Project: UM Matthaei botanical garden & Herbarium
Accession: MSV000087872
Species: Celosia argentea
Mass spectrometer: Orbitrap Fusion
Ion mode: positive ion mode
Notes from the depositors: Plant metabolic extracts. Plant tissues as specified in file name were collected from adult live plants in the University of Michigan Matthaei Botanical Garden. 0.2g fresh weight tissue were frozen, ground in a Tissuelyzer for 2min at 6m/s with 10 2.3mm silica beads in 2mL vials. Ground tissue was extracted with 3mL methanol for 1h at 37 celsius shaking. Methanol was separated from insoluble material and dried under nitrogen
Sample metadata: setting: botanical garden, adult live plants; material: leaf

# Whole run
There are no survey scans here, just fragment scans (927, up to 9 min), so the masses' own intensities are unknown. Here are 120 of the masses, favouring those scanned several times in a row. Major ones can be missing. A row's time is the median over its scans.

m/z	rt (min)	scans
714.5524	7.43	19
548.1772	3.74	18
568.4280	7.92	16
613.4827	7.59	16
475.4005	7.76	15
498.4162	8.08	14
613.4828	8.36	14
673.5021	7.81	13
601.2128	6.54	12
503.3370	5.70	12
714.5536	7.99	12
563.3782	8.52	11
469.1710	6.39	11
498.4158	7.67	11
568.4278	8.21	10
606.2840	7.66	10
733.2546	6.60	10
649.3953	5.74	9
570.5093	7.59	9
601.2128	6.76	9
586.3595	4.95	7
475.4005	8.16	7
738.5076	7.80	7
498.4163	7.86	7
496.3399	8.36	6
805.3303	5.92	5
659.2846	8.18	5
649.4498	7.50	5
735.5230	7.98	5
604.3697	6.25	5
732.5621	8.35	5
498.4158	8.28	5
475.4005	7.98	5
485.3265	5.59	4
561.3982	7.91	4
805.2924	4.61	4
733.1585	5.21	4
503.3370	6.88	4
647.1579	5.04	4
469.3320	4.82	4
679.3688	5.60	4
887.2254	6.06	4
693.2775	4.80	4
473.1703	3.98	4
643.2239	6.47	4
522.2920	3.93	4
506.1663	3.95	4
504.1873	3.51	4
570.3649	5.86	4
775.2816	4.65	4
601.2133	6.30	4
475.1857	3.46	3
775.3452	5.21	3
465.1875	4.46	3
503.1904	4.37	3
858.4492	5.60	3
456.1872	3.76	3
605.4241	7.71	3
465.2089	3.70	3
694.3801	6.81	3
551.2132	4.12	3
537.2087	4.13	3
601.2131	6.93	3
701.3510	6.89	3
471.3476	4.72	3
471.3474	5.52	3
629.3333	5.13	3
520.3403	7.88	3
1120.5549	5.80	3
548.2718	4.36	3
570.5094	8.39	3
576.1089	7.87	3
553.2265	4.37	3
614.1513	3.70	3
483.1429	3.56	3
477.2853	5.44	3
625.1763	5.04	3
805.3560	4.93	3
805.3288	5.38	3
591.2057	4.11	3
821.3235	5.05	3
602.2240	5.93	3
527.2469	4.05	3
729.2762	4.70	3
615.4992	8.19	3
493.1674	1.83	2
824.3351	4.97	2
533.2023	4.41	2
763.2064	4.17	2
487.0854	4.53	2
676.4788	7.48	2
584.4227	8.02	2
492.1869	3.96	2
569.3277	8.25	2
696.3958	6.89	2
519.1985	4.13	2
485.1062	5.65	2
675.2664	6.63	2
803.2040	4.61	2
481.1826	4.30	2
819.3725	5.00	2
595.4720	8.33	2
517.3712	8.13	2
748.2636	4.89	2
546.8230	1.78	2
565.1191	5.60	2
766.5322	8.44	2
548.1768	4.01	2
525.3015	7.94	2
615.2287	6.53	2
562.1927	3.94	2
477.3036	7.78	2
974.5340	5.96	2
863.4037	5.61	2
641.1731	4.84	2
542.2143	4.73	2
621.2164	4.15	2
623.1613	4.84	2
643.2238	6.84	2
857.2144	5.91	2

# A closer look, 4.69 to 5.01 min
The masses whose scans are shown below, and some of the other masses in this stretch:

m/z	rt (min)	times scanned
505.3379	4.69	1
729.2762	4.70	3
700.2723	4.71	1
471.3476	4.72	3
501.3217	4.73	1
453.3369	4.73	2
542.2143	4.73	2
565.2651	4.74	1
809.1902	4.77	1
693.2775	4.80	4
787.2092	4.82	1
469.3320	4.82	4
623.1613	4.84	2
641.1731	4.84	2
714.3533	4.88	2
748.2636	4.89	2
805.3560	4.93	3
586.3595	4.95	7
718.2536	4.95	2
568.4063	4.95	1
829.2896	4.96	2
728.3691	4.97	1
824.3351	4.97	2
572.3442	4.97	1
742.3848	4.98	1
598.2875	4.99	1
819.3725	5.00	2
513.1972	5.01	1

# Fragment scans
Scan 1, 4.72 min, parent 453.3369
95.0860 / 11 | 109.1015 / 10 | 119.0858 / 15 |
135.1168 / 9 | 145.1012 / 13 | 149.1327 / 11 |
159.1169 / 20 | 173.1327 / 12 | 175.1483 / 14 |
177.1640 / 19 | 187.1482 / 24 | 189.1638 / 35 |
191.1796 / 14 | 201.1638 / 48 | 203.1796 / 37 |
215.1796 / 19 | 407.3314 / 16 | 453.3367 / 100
Composition C30H45O3+; not identified further. Class: Prenol lipids.
Peak assignments: 453.3367 C30H45O3+ (precursor); 407.3314 C29H43O+ (loss of CH2O2); 215.1796 C16H23+; 203.1796 C15H23+; 201.1638 C15H21+; 191.1796 C14H23+; 189.1638 C14H21+; 187.1482 C14H19+; 177.1640 C13H21+; 175.1483 C13H19+; 173.1327 C13H17+; 159.1169 C12H15+; 149.1327 C11H17+; 145.1012 C11H13+; 135.1168 C10H15+; 119.0858 C9H11+; 109.1015 C8H13+; 95.0860 C7H11+

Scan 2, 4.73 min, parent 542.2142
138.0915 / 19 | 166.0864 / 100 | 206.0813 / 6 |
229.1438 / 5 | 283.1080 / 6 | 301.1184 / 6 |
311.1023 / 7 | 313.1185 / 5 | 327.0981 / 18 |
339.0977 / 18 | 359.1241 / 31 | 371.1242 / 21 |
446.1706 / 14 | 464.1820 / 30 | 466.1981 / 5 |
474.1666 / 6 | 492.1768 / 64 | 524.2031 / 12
C27H32N3O9+; most likely C27H31N3O9 as [M+H]+. No structure assigned.
Peak assignments: 524.2031 C27H30N3O8+ (loss of H2O); 492.1768 C26H26N3O7+; 474.1666 C26H24N3O6+; 466.1981 C25H28N3O6+ (loss of C2H4O3); 464.1820 C25H26N3O6+ (loss of C2H6O3); 446.1706 C25H24N3O5+; 371.1242 C19H19N2O6+; 359.1241 C18H19N2O6+; 339.0977 C18H15N2O5+; 327.0981 C17H15N2O5+; 313.1185 C17H17N2O4+; 311.1023 C17H15N2O4+; 301.1184 C16H17N2O4+; 283.1080 C16H15N2O3+; 229.1438 C12H21O4+; 206.0813 C11H12NO3+; 166.0864 C9H12NO2+; 138.0915 C8H12NO+

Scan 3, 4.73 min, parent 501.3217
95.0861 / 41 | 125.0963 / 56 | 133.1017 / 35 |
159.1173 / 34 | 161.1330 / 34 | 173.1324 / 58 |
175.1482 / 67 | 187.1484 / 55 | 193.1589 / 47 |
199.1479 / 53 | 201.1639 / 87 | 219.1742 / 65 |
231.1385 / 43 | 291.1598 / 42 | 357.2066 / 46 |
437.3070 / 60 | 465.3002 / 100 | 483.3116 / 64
C30H45O6+; most likely C30H44O6 as [M+H]+. No structure assigned.
Peak assignments: 483.3116 C30H43O5+ (loss of H2O); 465.3002 C30H41O4+ (loss of 2 H2O); 437.3070 C29H41O3+ (loss of CH2O2 + H2O); 357.2066 C22H29O4+; 291.1598 C17H23O4+; 231.1385 C15H19O2+; 219.1742 C15H23O+; 201.1639 C15H21+; 199.1479 C15H19+; 193.1589 C13H21O+; 187.1484 C14H19+; 175.1482 C13H19+; 173.1324 C13H17+; 161.1330 C12H17+; 159.1173 C12H15+; 133.1017 C10H13+; 125.0963 C8H13O+; 95.0861 C7H11+

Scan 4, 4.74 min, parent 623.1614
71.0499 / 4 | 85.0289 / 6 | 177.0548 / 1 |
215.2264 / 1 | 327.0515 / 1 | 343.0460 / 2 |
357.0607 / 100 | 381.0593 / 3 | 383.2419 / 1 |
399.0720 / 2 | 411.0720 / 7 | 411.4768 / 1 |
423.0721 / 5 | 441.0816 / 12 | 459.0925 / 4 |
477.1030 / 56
C28H31O16+; most likely C28H30O16 as [M+H]+. No structure assigned.
Peak assignments: 477.1030 C22H21O12+; 441.0816 C22H17O10+; 411.0720 C21H15O9+; 357.0607 C18H13O8+; 85.0289 C4H5O2+; 71.0499 C4H7O+

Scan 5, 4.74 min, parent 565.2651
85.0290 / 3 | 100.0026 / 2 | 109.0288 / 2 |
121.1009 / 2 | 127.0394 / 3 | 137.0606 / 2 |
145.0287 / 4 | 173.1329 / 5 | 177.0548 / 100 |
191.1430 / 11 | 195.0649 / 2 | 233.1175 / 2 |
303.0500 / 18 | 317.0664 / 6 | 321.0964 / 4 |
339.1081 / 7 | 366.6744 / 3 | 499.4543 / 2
Composition C29H41O11+; not identified further.
Peak assignments: 339.1081 C16H19O8+; 317.0664 C16H13O7+; 303.0500 C15H11O7+; 191.1430 C13H19O+; 177.0548 C10H9O3+; 173.1329 C13H17+; 145.0287 C9H5O2+

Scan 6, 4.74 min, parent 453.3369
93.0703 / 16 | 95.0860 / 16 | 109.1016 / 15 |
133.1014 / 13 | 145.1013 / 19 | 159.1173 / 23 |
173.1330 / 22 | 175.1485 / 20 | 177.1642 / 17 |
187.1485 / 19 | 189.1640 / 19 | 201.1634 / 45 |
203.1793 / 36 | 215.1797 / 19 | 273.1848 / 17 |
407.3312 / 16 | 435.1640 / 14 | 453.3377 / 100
Composition C30H45O3+; not identified further.
Peak assignments: 453.3377 C30H45O3+ (precursor); 407.3312 C29H43O+ (loss of CH2O2); 273.1848 C18H25O2+; 215.1797 C16H23+; 203.1793 C15H23+; 201.1634 C15H21+; 189.1640 C14H21+; 187.1485 C14H19+; 177.1642 C13H21+; 175.1485 C13H19+; 173.1330 C13H17+; 159.1173 C12H15+; 145.1013 C11H13+; 133.1014 C10H13+; 109.1016 C8H13+; 95.0860 C7H11+; 93.0703 C7H9+

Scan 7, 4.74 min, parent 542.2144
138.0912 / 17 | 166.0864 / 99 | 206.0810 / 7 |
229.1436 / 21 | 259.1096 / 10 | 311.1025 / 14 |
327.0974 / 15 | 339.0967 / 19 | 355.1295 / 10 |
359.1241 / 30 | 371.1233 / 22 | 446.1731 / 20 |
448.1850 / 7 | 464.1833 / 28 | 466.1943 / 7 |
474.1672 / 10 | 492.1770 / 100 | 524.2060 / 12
C27H32N3O9+; most likely C27H31N3O9 as [M+H]+. No structure assigned.
Peak assignments: 524.2060 C27H30N3O8+ (loss of H2O); 492.1770 C26H26N3O7+; 474.1672 C26H24N3O6+; 464.1833 C25H26N3O6+ (loss of C2H6O3); 446.1731 C25H24N3O5+; 371.1233 C19H19N2O6+; 359.1241 C18H19N2O6+; 355.1295 C19H19N2O5+; 339.0967 C18H15N2O5+; 327.0974 C17H15N2O5+; 311.1025 C17H15N2O4+; 229.1436 C12H21O4+; 206.0810 C11H12NO3+; 166.0864 C9H12NO2+; 138.0912 C8H12NO+

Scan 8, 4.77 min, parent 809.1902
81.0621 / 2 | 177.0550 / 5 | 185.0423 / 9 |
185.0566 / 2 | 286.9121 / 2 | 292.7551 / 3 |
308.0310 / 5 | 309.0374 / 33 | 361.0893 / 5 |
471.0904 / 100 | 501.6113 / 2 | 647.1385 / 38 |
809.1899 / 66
Tentatively COc1cc(C=CC(=O)OCC2OC(Oc3c(-c4ccc(O)cc4)oc4cc(OC5OC(CO)C(O)C(O)C5O)cc(O)c4c3=O)C(O)C(O)C2O)ccc1O or a related isomer (C37H38O19, [M+Na]+).
Structure candidates for C37H38O19 [M+Na]+, most likely first: COc1cc(C=CC(=O)OCC2OC(Oc3c(-c4ccc(O)cc4)oc4cc(OC5OC(CO)C(O)C(O)C5O)cc(O)c4c3=O)C(O)C(O)C2O)ccc1O (0.26); COc1cc(C=CC(=O)OC2C(Oc3cc(O)c4c(=O)c(OC5OC(CO)C(O)C(O)C5O)c(-c5ccc(O)cc5)oc4c3)OC(CO)C(O)C2O)ccc1O (0.06); COc1cc(C=CC(=O)OCC2OC(Oc3cc(O)c4c(=O)c(OC5OC(CO)C(O)C(O)C5O)c(-c5ccc(O)cc5)oc4c3)C(O)C(O)C2O)ccc1O (in silico) (0.03); none of these (0.65)
Peak assignments: 809.1899 C37H38NaO19+ (precursor); 647.1385 C31H28NaO14+; 471.0904 C21H20NaO11+; 361.0893 C16H18NaO8+; 309.0374 C15H10NaO6+; 185.0423 C6H10NaO5+; 177.0550 C10H9O3+

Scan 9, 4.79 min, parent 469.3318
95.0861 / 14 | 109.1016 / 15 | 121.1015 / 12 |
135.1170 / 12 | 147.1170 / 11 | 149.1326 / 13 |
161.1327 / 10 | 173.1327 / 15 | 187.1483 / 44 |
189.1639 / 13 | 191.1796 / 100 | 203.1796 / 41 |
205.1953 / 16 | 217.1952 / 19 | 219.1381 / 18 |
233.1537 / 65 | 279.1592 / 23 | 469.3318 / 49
Composition C30H45O4+; not identified further.
Peak assignments: 469.3318 C30H45O4+ (precursor); 279.1592 C16H23O4+; 233.1537 C15H21O2+; 219.1381 C14H19O2+; 217.1952 C16H25+; 205.1953 C15H25+; 203.1796 C15H23+; 191.1796 C14H23+; 189.1639 C14H21+; 187.1483 C14H19+; 173.1327 C13H17+; 161.1327 C12H17+; 149.1326 C11H17+; 147.1170 C11H15+; 135.1170 C10H15+; 121.1015 C9H13+; 109.1016 C8H13+; 95.0861 C7H11+

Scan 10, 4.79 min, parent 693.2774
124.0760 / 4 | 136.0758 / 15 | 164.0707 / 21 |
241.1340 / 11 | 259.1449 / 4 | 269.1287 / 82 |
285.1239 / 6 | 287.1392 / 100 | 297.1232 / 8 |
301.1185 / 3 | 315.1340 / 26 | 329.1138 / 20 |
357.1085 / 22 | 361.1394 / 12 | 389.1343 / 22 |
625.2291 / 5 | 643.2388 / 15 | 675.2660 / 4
C35H41N4O11+; most likely C35H40N4O11 as [M+H]+. No structure assigned.
Peak assignments: 643.2388 C34H35N4O9+; 625.2291 C34H33N4O8+; 389.1343 C19H21N2O7+; 361.1394 C18H21N2O6+; 357.1085 C18H17N2O6+; 329.1138 C17H17N2O5+; 315.1340 C17H19N2O4+; 297.1232 C17H17N2O3+; 287.1392 C16H19N2O3+; 285.1239 C16H17N2O3+; 269.1287 C16H17N2O2+; 241.1340 C15H17N2O+; 164.0707 C9H10NO2+; 136.0758 C8H10NO+; 124.0760 C7H10NO+

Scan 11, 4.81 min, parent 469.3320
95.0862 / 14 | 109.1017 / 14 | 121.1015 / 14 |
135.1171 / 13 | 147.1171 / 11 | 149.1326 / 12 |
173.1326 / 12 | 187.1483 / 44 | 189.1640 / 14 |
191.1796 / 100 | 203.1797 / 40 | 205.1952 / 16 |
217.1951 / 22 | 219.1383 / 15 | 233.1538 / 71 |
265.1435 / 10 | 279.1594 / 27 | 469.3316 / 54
Composition C30H45O4+; not identified further. Class: Prenol lipids.
Peak assignments: 469.3316 C30H45O4+ (precursor); 279.1594 C16H23O4+; 265.1435 C15H21O4+; 233.1538 C15H21O2+; 219.1383 C14H19O2+; 217.1951 C16H25+; 205.1952 C15H25+; 203.1797 C15H23+; 191.1796 C14H23+; 189.1640 C14H21+; 187.1483 C14H19+; 173.1326 C13H17+; 149.1326 C11H17+; 147.1171 C11H15+; 135.1171 C10H15+; 121.1015 C9H13+; 109.1017 C8H13+; 95.0862 C7H11+

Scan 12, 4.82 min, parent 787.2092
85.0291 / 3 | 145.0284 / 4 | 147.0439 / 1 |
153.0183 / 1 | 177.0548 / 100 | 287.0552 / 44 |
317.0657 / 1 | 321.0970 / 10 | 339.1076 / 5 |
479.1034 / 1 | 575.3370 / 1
Appears at about the same time as scan 8, and the two masses fit one molecule, C37H38O19, as [M+Na]+ there and [M+H]+ here. The ion is then C37H39O19+.
Structure candidates for C37H38O19 [M+H]+, most likely first: COc1cc(C=CC(=O)OCC2OC(OC3C(Oc4c(-c5ccc(O)cc5)oc5cc(O)cc(O)c5c4=O)OC(CO)C(O)C3O)C(O)C(O)C2O)ccc1O (0.09); COc1cc(C=CC(=O)OCC2OC(Oc3c(-c4ccc(O)cc4)oc4cc(OC5OC(CO)C(O)C(O)C5O)cc(O)c4c3=O)C(O)C(O)C2O)ccc1O (0.05); COc1cc(C=CC(=O)OC2C(Oc3cc(O)c4c(=O)c(OC5OC(CO)C(O)C(O)C5O)c(-c5ccc(O)cc5)oc4c3)OC(CO)C(O)C2O)ccc1O (0.05); Allivictoside F, COc1cc(C=CC(=O)OC2C(Oc3c(-c4ccc(O)cc4)oc4cc(OC5OC(CO)C(O)C(O)C5O)cc(O)c4c3=O)OC(CO)C(O)C2O)ccc1O (0.04); none of these (0.77)
Peak assignments: 339.1076 C16H19O8+; 321.0970 C16H17O7+; 287.0552 C15H11O6+; 177.0548 C10H9O3+; 145.0284 C9H5O2+

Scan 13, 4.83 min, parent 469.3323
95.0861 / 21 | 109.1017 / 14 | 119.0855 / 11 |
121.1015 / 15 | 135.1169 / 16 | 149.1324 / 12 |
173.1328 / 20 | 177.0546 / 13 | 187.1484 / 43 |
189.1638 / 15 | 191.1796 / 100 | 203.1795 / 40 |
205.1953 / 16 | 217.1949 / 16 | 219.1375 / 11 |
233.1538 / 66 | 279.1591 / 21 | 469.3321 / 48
Composition C30H45O4+; not identified further.
Peak assignments: 469.3321 C30H45O4+ (precursor); 279.1591 C16H23O4+; 233.1538 C15H21O2+; 219.1375 C14H19O2+; 217.1949 C16H25+; 205.1953 C15H25+; 203.1795 C15H23+; 191.1796 C14H23+; 189.1638 C14H21+; 187.1484 C14H19+; 177.0546 C10H9O3+; 173.1328 C13H17+; 149.1324 C11H17+; 135.1169 C10H15+; 121.1015 C9H13+; 119.0855 C9H11+; 109.1017 C8H13+; 95.0861 C7H11+

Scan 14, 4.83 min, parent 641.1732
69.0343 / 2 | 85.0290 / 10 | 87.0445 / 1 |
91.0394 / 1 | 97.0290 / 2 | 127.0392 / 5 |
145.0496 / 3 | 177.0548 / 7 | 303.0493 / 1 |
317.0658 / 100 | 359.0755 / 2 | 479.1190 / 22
C28H33O17+; most likely C28H32O17 as [M+H]+. No structure assigned. Class: Flavonoids.
Peak assignments: 479.1190 C22H23O12+; 317.0658 C16H13O7+; 177.0548 C10H9O3+; 127.0392 C6H7O3+; 85.0290 C4H5O2+

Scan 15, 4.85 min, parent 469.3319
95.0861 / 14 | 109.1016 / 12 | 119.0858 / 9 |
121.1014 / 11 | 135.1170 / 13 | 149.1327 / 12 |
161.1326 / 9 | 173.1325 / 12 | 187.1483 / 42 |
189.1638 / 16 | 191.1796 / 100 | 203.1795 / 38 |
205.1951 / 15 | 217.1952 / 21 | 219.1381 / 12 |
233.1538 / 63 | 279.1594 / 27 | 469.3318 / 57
Composition C30H45O4+; not identified further.
Peak assignments: 469.3318 C30H45O4+ (precursor); 279.1594 C16H23O4+; 233.1538 C15H21O2+; 219.1381 C14H19O2+; 217.1952 C16H25+; 205.1951 C15H25+; 203.1795 C15H23+; 191.1796 C14H23+; 189.1638 C14H21+; 187.1483 C14H19+; 173.1325 C13H17+; 161.1326 C12H17+; 149.1327 C11H17+; 135.1170 C10H15+; 121.1014 C9H13+; 119.0858 C9H11+; 109.1016 C8H13+; 95.0861 C7H11+

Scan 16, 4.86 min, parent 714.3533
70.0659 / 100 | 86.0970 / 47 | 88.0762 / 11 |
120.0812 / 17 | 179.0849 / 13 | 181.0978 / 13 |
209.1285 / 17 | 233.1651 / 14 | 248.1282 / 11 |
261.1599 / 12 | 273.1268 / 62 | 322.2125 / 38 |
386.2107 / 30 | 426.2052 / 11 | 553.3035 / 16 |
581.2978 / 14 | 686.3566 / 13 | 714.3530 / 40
Small ions: 120.0812 C8H10N+, 88.0762 C4H10NO+, 86.0970 C5H12N+, 70.0659 C4H8N+.

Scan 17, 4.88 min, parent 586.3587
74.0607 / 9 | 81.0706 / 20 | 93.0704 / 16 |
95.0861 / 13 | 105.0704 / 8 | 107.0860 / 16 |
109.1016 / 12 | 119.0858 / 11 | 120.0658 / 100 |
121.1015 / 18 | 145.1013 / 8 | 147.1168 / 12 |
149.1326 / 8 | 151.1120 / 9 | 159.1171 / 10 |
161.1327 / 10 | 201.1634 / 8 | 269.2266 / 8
C30H52NO10+; most likely C30H51NO10 as [M+H]+. No structure assigned.
Peak assignments: 269.2266 C20H29+; 201.1634 C15H21+; 161.1327 C12H17+; 159.1171 C12H15+; 151.1120 C10H15O+; 149.1326 C11H17+; 147.1168 C11H15+; 145.1013 C11H13+; 121.1015 C9H13+; 120.0658 C4H10NO3+; 119.0858 C9H11+; 109.1016 C8H13+; 107.0860 C8H11+; 105.0704 C8H9+; 95.0861 C7H11+; 93.0704 C7H9+; 81.0706 C6H9+; 74.0607 C3H8NO+

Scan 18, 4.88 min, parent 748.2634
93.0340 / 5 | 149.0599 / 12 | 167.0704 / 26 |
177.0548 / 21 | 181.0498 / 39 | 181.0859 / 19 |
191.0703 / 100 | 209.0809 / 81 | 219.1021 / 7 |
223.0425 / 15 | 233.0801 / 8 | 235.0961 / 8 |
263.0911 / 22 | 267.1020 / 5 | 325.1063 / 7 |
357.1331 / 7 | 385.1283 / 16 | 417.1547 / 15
Small ions: 93.0340 C6H5O+. Candidate ion formulas, none certain: C32H46NO19+ 0.26; C36H46NO14S+ 0.09.

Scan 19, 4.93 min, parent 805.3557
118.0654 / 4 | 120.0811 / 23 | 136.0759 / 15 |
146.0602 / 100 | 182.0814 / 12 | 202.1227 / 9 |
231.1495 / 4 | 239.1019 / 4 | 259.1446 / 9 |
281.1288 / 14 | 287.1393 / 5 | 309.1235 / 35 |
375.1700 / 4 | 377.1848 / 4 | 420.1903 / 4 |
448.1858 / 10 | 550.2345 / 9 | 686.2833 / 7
Small ions: 136.0759 C8H10NO+, 120.0811 C8H10N+.

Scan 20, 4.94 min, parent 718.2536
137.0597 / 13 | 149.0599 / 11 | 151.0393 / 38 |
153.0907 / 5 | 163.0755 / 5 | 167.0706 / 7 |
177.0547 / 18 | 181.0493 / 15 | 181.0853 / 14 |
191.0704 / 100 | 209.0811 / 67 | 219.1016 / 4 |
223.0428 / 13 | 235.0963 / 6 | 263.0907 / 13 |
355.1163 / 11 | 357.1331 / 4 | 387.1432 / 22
Candidate ion formulas, none certain: C29H45NNaO18+ 0.18.

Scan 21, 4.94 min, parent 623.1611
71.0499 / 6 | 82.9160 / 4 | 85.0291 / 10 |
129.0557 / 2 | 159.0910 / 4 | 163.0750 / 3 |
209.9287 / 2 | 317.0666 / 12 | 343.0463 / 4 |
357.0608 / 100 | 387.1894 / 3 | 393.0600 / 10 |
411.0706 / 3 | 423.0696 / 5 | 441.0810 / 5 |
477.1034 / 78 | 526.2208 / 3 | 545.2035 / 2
C28H31O16+; most likely C28H30O16 as [M+H]+. No structure assigned. Class: Flavonoids.
Peak assignments: 477.1034 C22H21O12+; 441.0810 C22H17O10+; 357.0608 C18H13O8+; 343.0463 C17H11O8+; 317.0666 C16H13O7+; 85.0291 C4H5O2+; 71.0499 C4H7O+

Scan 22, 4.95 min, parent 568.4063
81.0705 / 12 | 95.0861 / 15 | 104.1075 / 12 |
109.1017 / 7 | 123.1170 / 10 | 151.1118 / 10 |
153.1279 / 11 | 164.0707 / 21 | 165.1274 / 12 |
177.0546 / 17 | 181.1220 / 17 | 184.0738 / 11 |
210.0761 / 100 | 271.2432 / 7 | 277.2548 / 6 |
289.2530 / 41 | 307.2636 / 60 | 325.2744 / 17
Small ions: 153.1279 C10H17O+, 151.1118 C10H15O+, 123.1170 C9H15+, 109.1017 C8H13+, 104.1075 C5H14NO+, 95.0861 C7H11+, 81.0705 C6H9+.

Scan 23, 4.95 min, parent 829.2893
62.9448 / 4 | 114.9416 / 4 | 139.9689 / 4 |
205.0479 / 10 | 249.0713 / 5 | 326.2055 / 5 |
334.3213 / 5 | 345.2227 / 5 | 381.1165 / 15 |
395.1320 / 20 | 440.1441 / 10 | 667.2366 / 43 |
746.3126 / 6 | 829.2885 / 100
C39H50NaO18+; most likely C39H50O18 as [M+Na]+. No structure assigned. Class: Lignan glycosides.
Structure candidates for C39H50O18 [M+Na]+, most likely first: COc1cc(C2OCC3C(c4cc(OC)c(OC(CO)C(O)c5cc(OC)c(OC6OC(CO)C(O)C(O)C6O)c(OC)c5)c(OC)c4)OCC23)cc(OC)c1O (0.29); COc1cc(C(O)C(CO)Oc2c(OC)cc(C3OCC4C(c5cc(OC)c(OC6OC(CO)C(O)C(O)C6O)c(OC)c5)OCC34)cc2OC)cc(OC)c1O (0.07); COc1cc(C2OCC3C(c4cc(OC)c(OC(CO)C(O)c5ccc(OC)c(OC6OC(CO)C(O)C(O)C6O)c5OC)c(OC)c4)OCC23)cc(OC)c1O (in silico) (0.03); none of these (0.61)
Peak assignments: 829.2885 C39H50NaO18+ (precursor); 667.2366 C33H40NaO13+; 440.1441 C22H25NaO8+•; 395.1320 C17H24NaO9+; 381.1165 C16H22NaO9+; 345.2227 C25H29O+; 205.0479 C9H10NaO4+

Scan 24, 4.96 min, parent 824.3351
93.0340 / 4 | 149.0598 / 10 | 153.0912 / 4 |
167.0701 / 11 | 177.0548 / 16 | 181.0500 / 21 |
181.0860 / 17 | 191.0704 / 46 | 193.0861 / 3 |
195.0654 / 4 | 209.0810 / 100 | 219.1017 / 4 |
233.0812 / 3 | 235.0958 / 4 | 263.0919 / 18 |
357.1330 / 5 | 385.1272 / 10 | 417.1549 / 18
Appears at about the same time as scan 23, and together they fit one molecule, C39H50O18, as [M+Na]+ there and [M+NH4]+ here. That would make the ion C39H54NO18+.
Structure candidates for C39H50O18 [M+NH4]+, most likely first: COc1cc(C2OCC3C(c4cc(OC)c(OC(CO)C(O)c5cc(OC)c(OC6OC(CO)C(O)C(O)C6O)c(OC)c5)c(OC)c4)OCC23)cc(OC)c1O (0.09); COc1cc(C(O)C(CO)Oc2c(OC)cc(C3OCC4C(c5cc(OC)c(OC6OC(CO)C(O)C(O)C6O)c(OC)c5)OCC34)cc2OC)cc(OC)c1O (0.07); none of these (0.84)
Peak assignments: 417.1549 C22H25O8+; 385.1272 C21H21O7+; 357.1330 C20H21O6+; 263.0919 C14H15O5+; 209.0810 C11H13O4+; 191.0704 C11H11O3+; 181.0860 C10H13O3+; 181.0500 C9H9O4+; 177.0548 C10H9O3+; 167.0701 C9H11O3+; 153.0912 C9H13O2+; 149.0598 C9H9O2+; 93.0340 C6H5O+

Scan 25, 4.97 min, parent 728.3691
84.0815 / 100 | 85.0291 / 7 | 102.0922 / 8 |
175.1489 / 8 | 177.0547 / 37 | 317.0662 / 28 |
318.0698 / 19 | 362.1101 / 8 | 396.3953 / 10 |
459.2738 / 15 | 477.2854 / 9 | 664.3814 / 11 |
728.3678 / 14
Small ions: 102.0922 C5H12NO+, 85.0291 C4H5O2+, 84.0815 C5H10N+.

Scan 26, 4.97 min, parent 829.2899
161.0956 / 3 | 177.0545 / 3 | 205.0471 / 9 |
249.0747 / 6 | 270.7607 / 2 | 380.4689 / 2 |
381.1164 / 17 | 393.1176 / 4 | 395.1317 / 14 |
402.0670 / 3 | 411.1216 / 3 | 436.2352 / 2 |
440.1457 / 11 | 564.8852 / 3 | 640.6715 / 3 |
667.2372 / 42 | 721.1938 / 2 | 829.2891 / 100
C39H50NaO18+; most likely C39H50O18 as [M+Na]+. No structure assigned.
Structure candidates for C39H50O18 [M+Na]+, most likely first: COc1cc(C2OCC3C(c4cc(OC)c(OC(CO)C(O)c5cc(OC)c(OC6OC(CO)C(O)C(O)C6O)c(OC)c5)c(OC)c4)OCC23)cc(OC)c1O (0.29); COc1cc(C(O)C(CO)Oc2c(OC)cc(C3OCC4C(c5cc(OC)c(OC6OC(CO)C(O)C(O)C6O)c(OC)c5)OCC34)cc2OC)cc(OC)c1O (0.07); COc1cc(C2OCC3C(c4cc(OC)c(OC(CO)C(O)c5ccc(OC)c(OC6OC(CO)C(O)C(O)C6O)c5OC)c(OC)c4)OCC23)cc(OC)c1O (in silico) (0.03); none of these (0.61)
Peak assignments: 829.2891 C39H50NaO18+ (precursor); 721.1938 C31H38NaO18+; 667.2372 C33H40NaO13+; 395.1317 C17H24NaO9+; 381.1164 C16H22NaO9+; 249.0747 C11H14NaO5+; 205.0471 C9H10NaO4+; 177.0545 C10H9O3+; 161.0956 C11H13O+

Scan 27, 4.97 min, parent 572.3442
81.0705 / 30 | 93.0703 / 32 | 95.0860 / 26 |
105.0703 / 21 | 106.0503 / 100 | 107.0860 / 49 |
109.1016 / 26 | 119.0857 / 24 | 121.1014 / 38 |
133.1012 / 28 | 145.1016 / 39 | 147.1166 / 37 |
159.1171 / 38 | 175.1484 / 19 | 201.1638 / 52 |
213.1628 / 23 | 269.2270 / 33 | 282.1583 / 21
Tentative composition C29H50NO10+.
Peak assignments: 269.2270 C20H29+; 201.1638 C15H21+; 175.1484 C13H19+; 159.1171 C12H15+; 147.1166 C11H15+; 145.1016 C11H13+; 133.1012 C10H13+; 121.1014 C9H13+; 119.0857 C9H11+; 109.1016 C8H13+; 107.0860 C8H11+; 105.0703 C8H9+; 95.0860 C7H11+; 93.0703 C7H9+; 81.0705 C6H9+

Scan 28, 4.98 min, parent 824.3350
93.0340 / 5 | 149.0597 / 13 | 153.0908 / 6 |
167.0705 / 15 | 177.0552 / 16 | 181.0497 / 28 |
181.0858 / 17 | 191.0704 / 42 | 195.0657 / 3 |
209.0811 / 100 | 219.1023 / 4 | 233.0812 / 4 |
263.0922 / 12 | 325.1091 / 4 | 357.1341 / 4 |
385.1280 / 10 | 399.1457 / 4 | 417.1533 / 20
Appears at about the same time as scan 23, and together they fit one molecule, C39H50O18, as [M+Na]+ there and [M+NH4]+ here. That would make the ion C39H54NO18+.
Structure candidates for C39H50O18 [M+NH4]+, most likely first: COc1cc(C2OCC3C(c4cc(OC)c(OC(CO)C(O)c5cc(OC)c(OC6OC(CO)C(O)C(O)C6O)c(OC)c5)c(OC)c4)OCC23)cc(OC)c1O (0.09); COc1cc(C(O)C(CO)Oc2c(OC)cc(C3OCC4C(c5cc(OC)c(OC6OC(CO)C(O)C(O)C6O)c(OC)c5)OCC34)cc2OC)cc(OC)c1O (0.07); none of these (0.84)
Peak assignments: 417.1533 C22H25O8+; 385.1280 C21H21O7+; 357.1341 C20H21O6+; 263.0922 C14H15O5+; 209.0811 C11H13O4+; 191.0704 C11H11O3+; 181.0858 C10H13O3+; 181.0497 C9H9O4+; 177.0552 C10H9O3+; 167.0705 C9H11O3+; 153.0908 C9H13O2+; 149.0597 C9H9O2+; 93.0340 C6H5O+

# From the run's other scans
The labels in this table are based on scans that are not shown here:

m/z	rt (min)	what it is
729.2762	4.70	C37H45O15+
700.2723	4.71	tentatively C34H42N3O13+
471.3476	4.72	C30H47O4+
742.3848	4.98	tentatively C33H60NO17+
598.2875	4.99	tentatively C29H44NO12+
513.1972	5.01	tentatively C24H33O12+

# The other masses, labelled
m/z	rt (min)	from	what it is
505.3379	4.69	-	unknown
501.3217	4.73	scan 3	probably C30H44O6 [M+H]+
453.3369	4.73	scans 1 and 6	C30H45O3+
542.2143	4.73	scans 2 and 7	probably C27H31N3O9 [M+H]+
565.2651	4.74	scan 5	C29H41O11+
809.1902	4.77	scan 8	tentatively COc1cc(C=CC(=O)OCC2OC(Oc3c(-c4ccc(O)cc4)oc4cc(OC5OC(CO)C(O)C(O)C5O)cc(O)c4c3=O)C(O)C(O)C2O)ccc1O or an isomer, C37H38O19 [M+Na]+
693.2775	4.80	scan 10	probably C35H40N4O11 [M+H]+
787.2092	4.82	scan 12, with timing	probably [M+H]+ of the molecule that gives 809.1902 (C37H38O19)
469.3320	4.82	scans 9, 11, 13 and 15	C30H45O4+
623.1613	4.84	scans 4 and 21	probably C28H30O16 [M+H]+
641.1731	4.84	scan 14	probably C28H32O17 [M+H]+
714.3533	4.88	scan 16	unknown
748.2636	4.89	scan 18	unknown
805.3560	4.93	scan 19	unknown
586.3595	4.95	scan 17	probably C30H51NO10 [M+H]+
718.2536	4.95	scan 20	unknown
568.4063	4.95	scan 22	unknown
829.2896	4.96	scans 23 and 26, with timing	probably [M+Na]+ of the molecule that gives 824.3351 (C39H50O18)
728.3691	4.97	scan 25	unknown
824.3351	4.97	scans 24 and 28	probably C39H50O18 [M+NH4]+
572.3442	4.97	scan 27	tentatively C29H50NO10+
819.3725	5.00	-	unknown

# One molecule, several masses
- At 4.77 min, 2 masses probably come from one molecule, tentatively COc1cc(C=CC(=O)OCC2OC(Oc3c(-c4ccc(O)cc4)oc4cc(OC5OC(CO)C(O)C(O)C5O)cc(O)c4c3=O)C(O)C(O)C2O)ccc1O or an isomer (C37H38O19): 809.1902 [M+Na]+ and 787.2092 [M+H]+.
- At 4.97 min, 2 masses probably come from one molecule, C39H50O18: 824.3351 [M+NH4]+ and 829.2896 [M+Na]+.